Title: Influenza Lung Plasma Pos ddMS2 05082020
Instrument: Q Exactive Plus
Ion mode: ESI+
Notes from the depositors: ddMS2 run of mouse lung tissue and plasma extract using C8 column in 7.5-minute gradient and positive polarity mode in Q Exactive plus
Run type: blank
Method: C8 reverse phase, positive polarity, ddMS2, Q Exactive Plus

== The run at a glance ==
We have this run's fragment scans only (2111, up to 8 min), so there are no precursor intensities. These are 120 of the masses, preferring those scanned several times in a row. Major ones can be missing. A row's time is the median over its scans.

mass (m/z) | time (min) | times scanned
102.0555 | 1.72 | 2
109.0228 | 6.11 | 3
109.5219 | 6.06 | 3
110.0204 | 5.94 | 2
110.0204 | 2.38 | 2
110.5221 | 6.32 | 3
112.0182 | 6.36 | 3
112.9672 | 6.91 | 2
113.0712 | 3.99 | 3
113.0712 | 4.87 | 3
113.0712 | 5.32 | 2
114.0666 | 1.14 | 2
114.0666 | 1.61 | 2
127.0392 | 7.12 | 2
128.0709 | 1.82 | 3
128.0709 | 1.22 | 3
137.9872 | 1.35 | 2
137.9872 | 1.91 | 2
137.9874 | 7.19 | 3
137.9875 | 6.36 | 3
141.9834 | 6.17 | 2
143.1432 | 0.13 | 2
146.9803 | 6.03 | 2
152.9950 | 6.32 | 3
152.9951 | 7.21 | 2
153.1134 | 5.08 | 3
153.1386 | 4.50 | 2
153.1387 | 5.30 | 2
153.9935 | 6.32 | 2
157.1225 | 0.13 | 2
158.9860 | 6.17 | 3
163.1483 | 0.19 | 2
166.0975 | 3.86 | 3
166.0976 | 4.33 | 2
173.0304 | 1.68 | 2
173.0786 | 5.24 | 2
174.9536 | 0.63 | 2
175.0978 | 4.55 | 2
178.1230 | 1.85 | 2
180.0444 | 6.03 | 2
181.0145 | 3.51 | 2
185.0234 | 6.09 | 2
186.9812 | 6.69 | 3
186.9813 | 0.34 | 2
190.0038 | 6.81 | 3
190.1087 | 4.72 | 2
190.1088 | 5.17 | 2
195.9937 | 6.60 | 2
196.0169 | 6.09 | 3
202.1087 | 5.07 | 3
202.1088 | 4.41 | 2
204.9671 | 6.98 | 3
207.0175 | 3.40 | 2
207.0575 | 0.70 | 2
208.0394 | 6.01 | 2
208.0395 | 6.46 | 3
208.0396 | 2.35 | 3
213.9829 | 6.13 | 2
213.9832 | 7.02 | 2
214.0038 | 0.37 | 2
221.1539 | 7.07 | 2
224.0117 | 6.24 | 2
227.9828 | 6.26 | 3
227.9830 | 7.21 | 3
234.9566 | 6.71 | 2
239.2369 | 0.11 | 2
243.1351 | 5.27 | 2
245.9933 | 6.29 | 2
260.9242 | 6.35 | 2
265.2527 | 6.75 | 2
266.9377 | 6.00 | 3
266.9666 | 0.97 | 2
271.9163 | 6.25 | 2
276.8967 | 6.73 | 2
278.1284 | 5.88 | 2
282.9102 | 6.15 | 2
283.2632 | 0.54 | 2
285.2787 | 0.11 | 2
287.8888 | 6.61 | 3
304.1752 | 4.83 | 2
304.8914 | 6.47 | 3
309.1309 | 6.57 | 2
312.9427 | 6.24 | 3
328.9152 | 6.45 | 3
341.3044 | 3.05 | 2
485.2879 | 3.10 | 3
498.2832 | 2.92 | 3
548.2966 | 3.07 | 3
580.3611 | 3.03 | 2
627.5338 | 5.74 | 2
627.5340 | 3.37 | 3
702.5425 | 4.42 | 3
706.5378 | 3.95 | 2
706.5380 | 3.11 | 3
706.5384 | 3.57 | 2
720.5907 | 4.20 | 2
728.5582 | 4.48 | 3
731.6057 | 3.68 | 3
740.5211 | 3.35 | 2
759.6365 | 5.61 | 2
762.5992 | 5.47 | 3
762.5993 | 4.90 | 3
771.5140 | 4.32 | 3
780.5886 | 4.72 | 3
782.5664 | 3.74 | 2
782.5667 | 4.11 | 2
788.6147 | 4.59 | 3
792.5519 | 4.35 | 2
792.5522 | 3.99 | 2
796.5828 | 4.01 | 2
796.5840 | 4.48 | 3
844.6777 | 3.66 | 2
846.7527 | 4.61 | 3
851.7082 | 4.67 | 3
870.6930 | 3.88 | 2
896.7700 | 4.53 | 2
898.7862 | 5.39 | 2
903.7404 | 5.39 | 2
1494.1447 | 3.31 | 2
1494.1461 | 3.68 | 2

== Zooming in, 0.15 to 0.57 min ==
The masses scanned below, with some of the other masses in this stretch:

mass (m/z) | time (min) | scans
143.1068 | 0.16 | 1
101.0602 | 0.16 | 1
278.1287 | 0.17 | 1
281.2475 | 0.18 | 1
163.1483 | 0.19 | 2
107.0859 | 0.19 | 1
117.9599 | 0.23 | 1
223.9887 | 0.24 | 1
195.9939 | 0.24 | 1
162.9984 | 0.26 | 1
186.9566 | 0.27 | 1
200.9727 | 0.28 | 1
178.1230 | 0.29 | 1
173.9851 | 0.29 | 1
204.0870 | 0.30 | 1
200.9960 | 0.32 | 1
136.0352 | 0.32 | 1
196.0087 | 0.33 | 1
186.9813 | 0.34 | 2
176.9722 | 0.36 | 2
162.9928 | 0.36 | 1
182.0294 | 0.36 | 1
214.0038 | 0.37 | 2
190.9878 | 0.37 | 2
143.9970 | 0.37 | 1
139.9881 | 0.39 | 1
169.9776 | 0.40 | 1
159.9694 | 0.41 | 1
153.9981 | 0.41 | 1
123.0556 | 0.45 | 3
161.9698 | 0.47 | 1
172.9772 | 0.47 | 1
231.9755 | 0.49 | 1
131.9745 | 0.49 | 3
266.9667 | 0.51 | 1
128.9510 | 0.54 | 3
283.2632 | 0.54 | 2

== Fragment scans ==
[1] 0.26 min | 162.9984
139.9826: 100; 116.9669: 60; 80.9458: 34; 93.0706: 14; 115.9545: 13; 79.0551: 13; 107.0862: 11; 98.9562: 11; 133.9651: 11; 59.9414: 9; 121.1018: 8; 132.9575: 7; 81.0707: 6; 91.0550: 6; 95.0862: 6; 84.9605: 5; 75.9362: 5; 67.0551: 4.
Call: Formula: undetermined. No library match.

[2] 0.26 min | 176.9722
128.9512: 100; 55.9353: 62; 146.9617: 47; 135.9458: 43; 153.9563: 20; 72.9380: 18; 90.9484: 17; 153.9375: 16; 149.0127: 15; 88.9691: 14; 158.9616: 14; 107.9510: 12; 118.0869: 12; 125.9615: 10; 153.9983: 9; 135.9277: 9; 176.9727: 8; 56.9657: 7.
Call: Reads as inorganic or metal-containing ion. (p = 0.80)

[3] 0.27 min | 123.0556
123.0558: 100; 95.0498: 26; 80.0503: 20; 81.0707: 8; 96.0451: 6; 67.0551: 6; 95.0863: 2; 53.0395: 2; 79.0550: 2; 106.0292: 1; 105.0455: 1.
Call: Composition C6H7N2O+; not identified further.

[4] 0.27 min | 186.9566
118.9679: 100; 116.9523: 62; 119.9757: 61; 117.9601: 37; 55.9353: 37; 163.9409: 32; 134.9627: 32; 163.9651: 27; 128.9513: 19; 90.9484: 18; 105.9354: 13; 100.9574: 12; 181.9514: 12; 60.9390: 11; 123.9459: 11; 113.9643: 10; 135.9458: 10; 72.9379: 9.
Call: Reads as inorganic or metal-containing ion. (p = 0.80)

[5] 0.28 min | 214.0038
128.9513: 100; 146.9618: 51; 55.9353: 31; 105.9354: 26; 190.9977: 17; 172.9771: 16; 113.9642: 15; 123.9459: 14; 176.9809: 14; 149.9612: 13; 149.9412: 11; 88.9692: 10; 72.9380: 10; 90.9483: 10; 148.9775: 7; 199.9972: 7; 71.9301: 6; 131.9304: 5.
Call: Reads as inorganic or metal-containing ion. (p = 0.80)

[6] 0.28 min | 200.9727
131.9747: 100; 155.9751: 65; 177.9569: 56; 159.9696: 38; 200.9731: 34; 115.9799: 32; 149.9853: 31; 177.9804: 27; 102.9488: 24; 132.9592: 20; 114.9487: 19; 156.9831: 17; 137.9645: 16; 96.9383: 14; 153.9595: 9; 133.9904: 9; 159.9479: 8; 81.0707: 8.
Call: Reads as inorganic or metal-containing ion. (p = 0.80)

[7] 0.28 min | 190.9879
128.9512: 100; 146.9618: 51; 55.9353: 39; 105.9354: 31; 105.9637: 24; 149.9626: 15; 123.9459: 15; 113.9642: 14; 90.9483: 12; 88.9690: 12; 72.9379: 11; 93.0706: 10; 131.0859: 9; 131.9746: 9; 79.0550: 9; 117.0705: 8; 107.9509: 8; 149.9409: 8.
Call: Reads as inorganic or metal-containing ion. (p = 0.80)

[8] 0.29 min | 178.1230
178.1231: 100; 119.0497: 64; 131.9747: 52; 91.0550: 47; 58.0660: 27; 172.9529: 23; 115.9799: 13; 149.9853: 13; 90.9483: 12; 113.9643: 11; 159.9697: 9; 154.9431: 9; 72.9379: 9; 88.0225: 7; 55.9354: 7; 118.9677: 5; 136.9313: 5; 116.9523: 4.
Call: Composition C11H16NO+; not identified further.

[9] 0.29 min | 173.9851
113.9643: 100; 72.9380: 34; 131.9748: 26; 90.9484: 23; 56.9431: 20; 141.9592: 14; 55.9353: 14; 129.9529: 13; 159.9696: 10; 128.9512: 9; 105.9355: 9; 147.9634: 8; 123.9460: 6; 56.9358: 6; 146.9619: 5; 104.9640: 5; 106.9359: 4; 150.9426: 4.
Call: Reads as inorganic or metal-containing ion. (p = 0.80)

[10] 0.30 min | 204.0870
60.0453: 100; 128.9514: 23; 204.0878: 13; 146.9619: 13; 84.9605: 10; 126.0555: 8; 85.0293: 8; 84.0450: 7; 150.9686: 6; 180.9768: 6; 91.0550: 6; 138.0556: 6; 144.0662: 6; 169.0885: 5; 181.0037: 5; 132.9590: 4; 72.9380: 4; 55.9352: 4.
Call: Tentative composition C8H14NO5+. Another ion of the same compound would help confirm this. (p = 0.84).
Peak formulas, by exact mass:
- m/z 60.0453 C2H6NO+ loss of C6H8O4
- m/z 84.0450 C4H6NO+ loss of C4H8O4
- m/z 85.0293 C4H5O2+ loss of C4H9NO3
- m/z 91.0550 C7H7+
- m/z 126.0555 C6H8NO2+ loss of C2H6O3
- m/z 138.0556 C7H8NO2+
- m/z 144.0662 C6H10NO3+ loss of C2H4O2
- m/z 204.0878 C8H14NO5+ precursor

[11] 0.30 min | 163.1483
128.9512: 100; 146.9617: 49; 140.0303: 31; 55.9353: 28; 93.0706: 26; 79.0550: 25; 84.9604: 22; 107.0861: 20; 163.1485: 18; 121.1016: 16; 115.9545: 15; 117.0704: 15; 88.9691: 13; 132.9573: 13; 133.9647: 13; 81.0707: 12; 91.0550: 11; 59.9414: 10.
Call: Composition C12H19+; not identified further. This scan alone may not settle the call. Much of the strong signal is not assigned to this ion.

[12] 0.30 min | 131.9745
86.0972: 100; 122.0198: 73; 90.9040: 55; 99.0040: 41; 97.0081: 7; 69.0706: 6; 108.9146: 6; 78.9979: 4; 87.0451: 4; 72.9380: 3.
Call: Formula: undetermined. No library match.

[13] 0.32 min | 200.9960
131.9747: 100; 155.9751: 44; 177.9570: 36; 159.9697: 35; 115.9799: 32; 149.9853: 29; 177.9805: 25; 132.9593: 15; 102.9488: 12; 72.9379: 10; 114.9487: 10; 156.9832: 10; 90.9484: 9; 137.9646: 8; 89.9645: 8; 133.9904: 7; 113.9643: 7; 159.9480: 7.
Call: Reads as inorganic or metal-containing ion. (p = 0.80)

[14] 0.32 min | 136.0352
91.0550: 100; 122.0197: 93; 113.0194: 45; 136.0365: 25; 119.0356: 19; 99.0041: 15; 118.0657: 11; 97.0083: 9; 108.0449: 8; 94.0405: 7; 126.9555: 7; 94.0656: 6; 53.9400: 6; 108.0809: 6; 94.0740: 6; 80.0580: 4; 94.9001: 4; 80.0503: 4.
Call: Small ions: 91.0550 C7H7+. Formula: undetermined. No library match.

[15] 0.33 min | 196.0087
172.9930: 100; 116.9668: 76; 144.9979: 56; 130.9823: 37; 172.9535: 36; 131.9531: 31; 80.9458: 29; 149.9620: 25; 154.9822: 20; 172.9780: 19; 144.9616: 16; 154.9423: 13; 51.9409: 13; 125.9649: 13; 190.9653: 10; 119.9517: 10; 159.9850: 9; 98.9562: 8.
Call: Reads as inorganic or metal-containing ion. (p = 0.80)

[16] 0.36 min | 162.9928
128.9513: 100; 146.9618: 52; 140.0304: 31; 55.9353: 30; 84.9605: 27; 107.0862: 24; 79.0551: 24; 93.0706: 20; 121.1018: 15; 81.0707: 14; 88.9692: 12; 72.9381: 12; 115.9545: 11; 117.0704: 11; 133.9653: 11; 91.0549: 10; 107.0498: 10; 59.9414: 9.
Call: Reads as inorganic or metal-containing ion. (p = 0.80)

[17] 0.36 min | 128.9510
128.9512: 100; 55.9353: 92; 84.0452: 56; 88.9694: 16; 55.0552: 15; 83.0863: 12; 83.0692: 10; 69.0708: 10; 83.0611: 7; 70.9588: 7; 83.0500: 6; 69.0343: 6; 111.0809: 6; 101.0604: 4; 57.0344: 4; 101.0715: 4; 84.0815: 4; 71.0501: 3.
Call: Tentative composition C2H3Cl2O2+. This scan alone may not settle the call. Much of the strong signal is not assigned to this ion.

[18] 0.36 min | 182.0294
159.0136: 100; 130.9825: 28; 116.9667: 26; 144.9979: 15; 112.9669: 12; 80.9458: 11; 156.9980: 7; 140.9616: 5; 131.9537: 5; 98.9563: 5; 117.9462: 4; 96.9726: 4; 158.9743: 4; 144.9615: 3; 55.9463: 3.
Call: Reads as inorganic or metal-containing ion. (p = 0.80)

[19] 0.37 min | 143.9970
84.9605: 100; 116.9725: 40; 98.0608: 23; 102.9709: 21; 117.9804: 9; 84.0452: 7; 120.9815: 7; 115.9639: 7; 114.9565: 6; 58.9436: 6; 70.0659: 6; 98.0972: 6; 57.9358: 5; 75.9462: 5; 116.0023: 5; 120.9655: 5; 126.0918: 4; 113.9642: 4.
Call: Reads as inorganic or metal-containing ion. This scan alone may not settle the call. (p = 0.78)

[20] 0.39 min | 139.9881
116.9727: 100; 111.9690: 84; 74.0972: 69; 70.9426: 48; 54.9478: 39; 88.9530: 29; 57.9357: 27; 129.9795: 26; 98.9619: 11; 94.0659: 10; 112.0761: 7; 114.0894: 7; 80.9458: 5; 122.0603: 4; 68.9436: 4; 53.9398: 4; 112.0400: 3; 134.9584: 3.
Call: Reads as inorganic or metal-containing ion. (p = 0.80)

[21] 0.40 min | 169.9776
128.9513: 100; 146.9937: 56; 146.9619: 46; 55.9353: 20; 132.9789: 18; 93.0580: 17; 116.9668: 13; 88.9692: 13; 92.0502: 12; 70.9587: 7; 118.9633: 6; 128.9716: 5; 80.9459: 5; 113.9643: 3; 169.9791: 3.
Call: Reads as inorganic or metal-containing ion. (p = 0.80)

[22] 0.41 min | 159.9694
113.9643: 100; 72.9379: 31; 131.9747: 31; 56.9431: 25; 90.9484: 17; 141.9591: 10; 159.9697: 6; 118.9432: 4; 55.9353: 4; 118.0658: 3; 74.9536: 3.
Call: Reads as inorganic or metal-containing ion. (p = 0.80)

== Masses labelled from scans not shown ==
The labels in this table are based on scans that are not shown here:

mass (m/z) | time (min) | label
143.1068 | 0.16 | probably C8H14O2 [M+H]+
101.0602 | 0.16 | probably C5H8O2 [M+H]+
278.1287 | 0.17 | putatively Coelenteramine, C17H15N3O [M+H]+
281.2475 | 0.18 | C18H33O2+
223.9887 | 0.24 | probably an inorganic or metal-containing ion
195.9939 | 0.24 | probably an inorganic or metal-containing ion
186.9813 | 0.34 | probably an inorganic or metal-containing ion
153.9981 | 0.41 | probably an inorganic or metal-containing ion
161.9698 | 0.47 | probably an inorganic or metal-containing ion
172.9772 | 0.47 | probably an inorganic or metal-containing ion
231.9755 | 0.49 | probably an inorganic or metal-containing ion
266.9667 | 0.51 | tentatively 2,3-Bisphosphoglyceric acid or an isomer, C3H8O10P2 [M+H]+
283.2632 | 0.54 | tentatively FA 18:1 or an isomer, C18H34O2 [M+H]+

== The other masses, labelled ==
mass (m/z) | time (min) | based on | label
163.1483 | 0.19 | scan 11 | probably C12H19+ (the spectrum may be mixed)
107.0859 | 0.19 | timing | probably [M+H-2H2O]+ of the molecule that gives 143.1068 (C8H14O2)
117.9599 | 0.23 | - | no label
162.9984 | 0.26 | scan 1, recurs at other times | no label (perhaps background, or a peak's tail)
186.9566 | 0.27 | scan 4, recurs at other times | probably an inorganic or metal-containing ion (perhaps background, or a peak's tail)
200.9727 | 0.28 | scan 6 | probably an inorganic or metal-containing ion
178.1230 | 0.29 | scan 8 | probably C11H16NO+
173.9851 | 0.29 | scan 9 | probably an inorganic or metal-containing ion
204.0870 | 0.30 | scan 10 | tentatively C8H14NO5+
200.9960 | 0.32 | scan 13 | probably an inorganic or metal-containing ion
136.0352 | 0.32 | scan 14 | no label
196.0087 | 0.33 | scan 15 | probably an inorganic or metal-containing ion
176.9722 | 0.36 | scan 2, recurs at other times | probably an inorganic or metal-containing ion (perhaps background, or a peak's tail)
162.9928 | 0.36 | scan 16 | probably an inorganic or metal-containing ion
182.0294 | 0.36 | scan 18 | probably an inorganic or metal-containing ion
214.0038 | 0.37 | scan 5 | probably an inorganic or metal-containing ion
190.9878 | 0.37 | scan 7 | probably an inorganic or metal-containing ion
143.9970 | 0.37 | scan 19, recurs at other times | probably an inorganic or metal-containing ion (perhaps background, or a peak's tail)
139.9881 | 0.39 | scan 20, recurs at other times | probably an inorganic or metal-containing ion (perhaps background, or a peak's tail)
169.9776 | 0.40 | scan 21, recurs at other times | probably an inorganic or metal-containing ion (perhaps background, or a peak's tail)
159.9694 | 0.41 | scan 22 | probably an inorganic or metal-containing ion
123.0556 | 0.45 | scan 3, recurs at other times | probably C6H7N2O+ (perhaps background, or a peak's tail)
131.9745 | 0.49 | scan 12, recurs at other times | no label (perhaps background, or a peak's tail)
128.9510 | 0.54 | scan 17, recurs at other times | tentatively C2H3Cl2O2+ (the spectrum may be mixed) (perhaps background, or a peak's tail)

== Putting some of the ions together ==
- At 0.16 min, 2 masses probably come from one molecule, C8H14O2: 143.1068 [M+H]+ and 107.0859 [M+H-2H2O]+.